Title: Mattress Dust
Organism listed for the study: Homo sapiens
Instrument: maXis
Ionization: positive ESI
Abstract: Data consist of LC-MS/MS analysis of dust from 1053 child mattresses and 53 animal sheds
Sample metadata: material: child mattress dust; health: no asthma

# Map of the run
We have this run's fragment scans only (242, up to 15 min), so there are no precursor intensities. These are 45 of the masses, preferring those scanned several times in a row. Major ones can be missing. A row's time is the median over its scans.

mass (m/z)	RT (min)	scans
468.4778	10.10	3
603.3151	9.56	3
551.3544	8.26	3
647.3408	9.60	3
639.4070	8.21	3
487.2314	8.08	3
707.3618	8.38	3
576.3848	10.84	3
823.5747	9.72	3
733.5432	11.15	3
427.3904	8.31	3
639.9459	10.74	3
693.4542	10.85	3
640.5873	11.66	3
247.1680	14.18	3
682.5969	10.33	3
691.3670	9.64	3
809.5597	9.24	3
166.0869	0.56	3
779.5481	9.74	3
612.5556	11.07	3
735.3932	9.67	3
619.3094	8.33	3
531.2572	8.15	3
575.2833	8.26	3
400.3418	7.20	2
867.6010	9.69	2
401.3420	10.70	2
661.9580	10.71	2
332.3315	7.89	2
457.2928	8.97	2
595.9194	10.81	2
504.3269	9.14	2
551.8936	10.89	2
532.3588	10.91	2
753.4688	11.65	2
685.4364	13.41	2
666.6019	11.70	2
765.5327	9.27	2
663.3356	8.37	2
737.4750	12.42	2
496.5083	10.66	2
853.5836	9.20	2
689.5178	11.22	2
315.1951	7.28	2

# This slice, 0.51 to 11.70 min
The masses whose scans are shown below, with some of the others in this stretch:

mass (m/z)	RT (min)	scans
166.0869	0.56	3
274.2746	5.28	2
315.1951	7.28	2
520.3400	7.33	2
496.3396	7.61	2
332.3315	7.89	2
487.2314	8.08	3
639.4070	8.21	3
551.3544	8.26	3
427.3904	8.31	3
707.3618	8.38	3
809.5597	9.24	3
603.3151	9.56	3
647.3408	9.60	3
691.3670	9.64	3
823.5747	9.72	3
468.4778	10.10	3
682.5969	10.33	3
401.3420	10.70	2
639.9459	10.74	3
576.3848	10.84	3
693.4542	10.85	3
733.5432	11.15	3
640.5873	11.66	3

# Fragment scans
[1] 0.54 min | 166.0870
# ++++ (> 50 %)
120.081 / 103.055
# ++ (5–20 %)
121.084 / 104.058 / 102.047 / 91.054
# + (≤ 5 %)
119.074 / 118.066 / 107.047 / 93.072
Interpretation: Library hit: Phenylalanine; C9H11NO2; [M+H]+; NC(Cc1ccccc1)C(=O)O.
Annotated peaks:
  120.081 C8H10N+ phenylalanine immonium
  118.066 C8H8N+ loss of CH4O2
  103.055 C8H7+ loss of CH5NO2
  93.072 C7H9+ from *Cc1ccccc1
  91.054 C7H7+ benzyl/tropylium

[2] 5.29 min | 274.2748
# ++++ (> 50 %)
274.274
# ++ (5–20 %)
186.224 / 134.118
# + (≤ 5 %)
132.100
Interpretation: Likely formula C16H36NO2 ([M]+, ion C16H36NO2+).
Chance of each structure for C16H36NO2 [M]+:
  decyl-[2-(2-hydroxyethoxy)ethyl]-dimethylazanium, CCCCCCCCCC[N+](C)(C)CCOCCO (19%)
  decyl-(2-hydroxy-3-methoxypropyl)-dimethylazanium, CCCCCCCCCC[N+](C)(C)CC(O)COC (14%)
  CCCCCCCCCC[N+](C)(C)CCC(O)CO (in silico) (4%)
  not listed (63%)
Annotated peaks:
  274.274 C16H36NO2+ (precursor)
  186.224 C12H28N+ loss of C4H8O2
  134.118 C6H16NO2+
  132.100 C6H14NO2+

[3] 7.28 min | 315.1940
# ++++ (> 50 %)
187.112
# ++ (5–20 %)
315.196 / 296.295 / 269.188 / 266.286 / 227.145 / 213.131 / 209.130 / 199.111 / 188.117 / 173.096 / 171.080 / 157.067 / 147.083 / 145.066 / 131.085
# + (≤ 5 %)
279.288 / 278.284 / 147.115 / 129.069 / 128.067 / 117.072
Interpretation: C20H26O3, seen as [M+H]+. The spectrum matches 1,4a-dimethyl-9-oxo-7-propan-2-yl-3,4,10,10a-tetrahydro-2H-phenanthrene-1-carboxylic acid, O=C(O)C1(C)CCCC2(C)c3ccc(C(C)C)cc3C(=O)CC12 (MSI level 2).
Annotated peaks:
  315.196 C20H27O3+ (precursor)
  269.188 C19H25O+ loss of CH2O2
  227.145 C16H19O+ loss of C4H8O2
  209.130 C16H17+
  199.111 C14H15O+
  187.112 C13H15O+
  173.096 C12H13O+
  171.080 C12H11O+
  147.115 C11H15+
  145.066 C10H9O+
  131.085 C10H11+
  129.069 C10H9+

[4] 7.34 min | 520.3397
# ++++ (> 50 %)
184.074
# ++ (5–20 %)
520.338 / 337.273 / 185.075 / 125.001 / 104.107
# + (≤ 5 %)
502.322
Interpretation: LPC 18:2, C26H50NO7P, [M+H]+; lysophosphatidylcholine by its class-specific fragments. Double-bond position and branching are not determined.
Annotated peaks:
  520.338 C26H51NO7P+ (precursor)
  337.273 C21H37O3+
  125.001 C2H6O4P+
  104.107 C5H14NO+

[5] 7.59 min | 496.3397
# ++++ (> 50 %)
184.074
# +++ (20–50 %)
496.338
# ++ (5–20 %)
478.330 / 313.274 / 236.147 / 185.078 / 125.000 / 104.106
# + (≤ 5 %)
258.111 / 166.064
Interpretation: Level 3: LPC 16:0 | C24H50NO7P | [M+H]+.
Annotated peaks:
  496.338 C24H51NO7P+ (precursor)
  478.330 C24H49NO6P+ loss of H2O
  313.274 C19H37O3+
  125.000 C2H6O4P+
  104.106 C5H14NO+

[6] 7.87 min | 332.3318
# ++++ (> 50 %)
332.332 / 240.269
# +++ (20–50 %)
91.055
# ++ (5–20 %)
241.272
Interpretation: [M]+ of C23H42N: Benzyl-dimethyl-tetradecylammonium, CCCCCCCCCCCCCC[N+](C)(C)Cc1ccccc1, or an isomer much like it. Class: Benzene and substituted derivatives.
Annotated peaks:
  332.332 C23H42N+ (precursor)
  240.269 C16H34N+ loss of C7H8
  91.055 C7H7+

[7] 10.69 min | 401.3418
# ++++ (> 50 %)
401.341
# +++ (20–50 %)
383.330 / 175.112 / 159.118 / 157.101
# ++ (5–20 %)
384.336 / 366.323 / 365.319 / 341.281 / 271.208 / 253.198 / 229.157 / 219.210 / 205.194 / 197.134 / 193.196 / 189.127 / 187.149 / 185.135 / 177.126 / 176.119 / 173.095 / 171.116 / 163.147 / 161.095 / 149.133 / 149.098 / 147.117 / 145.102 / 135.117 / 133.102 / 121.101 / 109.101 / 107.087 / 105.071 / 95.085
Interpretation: C27H44O2, [M+H]+: 7-Oxocholesterol or an isomer (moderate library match). CC(C)CCCC(C)C1CCC2C3C(=O)C=C4CC(O)CCC4(C)C3CCC12C.
Annotated peaks:
  401.341 C27H45O2+ (precursor)
  383.330 C27H43O+ loss of H2O
  365.319 C27H41+ loss of 2 H2O
  271.208 C19H27O+
  197.134 C15H17+
  189.127 C13H17O+
  177.126 C12H17O+
  175.112 C12H15O+
  173.095 C12H13O+
  171.116 C13H15+
  161.095 C11H13O+
  159.118 C12H15+
  157.101 C12H13+
  149.133 C11H17+
  149.098 C10H13O+
  147.117 C11H15+
  145.102 C11H13+
  135.117 C10H15+
  133.102 C10H13+
  121.101 C9H13+
  109.101 C8H13+
  107.087 C8H11+
  105.071 C8H9+
  95.085 C7H11+

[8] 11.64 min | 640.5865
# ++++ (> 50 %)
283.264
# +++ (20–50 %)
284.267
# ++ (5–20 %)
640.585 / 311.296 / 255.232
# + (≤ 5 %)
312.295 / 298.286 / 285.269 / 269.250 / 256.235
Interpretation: Tentative composition C39H78NO5+.
Annotated peaks:
  640.585 C39H78NO5+ (precursor)
  311.296 C20H39O2+
  283.264 C18H35O2+
  255.232 C16H31O2+

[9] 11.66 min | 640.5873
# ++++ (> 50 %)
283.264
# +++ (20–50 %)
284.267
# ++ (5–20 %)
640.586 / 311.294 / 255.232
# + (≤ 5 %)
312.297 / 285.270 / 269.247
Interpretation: Tentative composition C39H78NO5+.
Annotated peaks:
  640.586 C39H78NO5+ (precursor)
  311.294 C20H39O2+
  283.264 C18H35O2+
  255.232 C16H31O2+

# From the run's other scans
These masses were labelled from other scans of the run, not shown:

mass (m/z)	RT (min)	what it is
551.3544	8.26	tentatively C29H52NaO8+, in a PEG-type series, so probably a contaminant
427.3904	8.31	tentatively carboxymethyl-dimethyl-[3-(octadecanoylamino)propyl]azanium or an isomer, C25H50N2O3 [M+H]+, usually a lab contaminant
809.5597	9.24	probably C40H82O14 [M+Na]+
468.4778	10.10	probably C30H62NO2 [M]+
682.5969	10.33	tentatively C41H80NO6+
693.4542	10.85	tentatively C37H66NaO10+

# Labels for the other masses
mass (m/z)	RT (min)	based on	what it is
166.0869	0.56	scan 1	putatively Phenylalanine, C9H11NO2 [M+H]+
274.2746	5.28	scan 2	probably C16H36NO2 [M]+
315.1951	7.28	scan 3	putatively 1,4a-dimethyl-9-oxo-7-propan-2-yl-3,4,10,10a-tetrahydro-2H-phenanthrene-1-carboxylic acid, C20H26O3 [M+H]+
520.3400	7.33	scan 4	LPC 18:2, C26H50NO7P [M+H]+
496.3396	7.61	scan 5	LPC 16:0, C24H50NO7P [M+H]+
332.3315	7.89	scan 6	Benzyl-dimethyl-tetradecylammonium or an isomer, C23H42N [M]+, usually a lab contaminant
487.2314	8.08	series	likely an ethoxylated polymer, one of a series with steps of C2H4O
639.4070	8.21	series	likely an ethoxylated polymer, one of a series with steps of C2H4O
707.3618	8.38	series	likely an ethoxylated polymer, one of a series with steps of C2H4O
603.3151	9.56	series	likely an ethoxylated polymer, one of a series with steps of C2H4O
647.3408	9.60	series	likely an ethoxylated polymer, one of a series with steps of C2H4O
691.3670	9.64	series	likely an ethoxylated polymer, one of a series with steps of C2H4O
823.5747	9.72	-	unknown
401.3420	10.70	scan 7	tentatively 7-Oxocholesterol or an isomer, C27H44O2 [M+H]+
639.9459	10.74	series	likely an ethoxylated polymer, one of a series with steps of C2H4O
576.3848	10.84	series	likely an ethoxylated polymer, one of a series with steps of C2H4O
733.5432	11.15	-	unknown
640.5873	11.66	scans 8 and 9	tentatively C39H78NO5+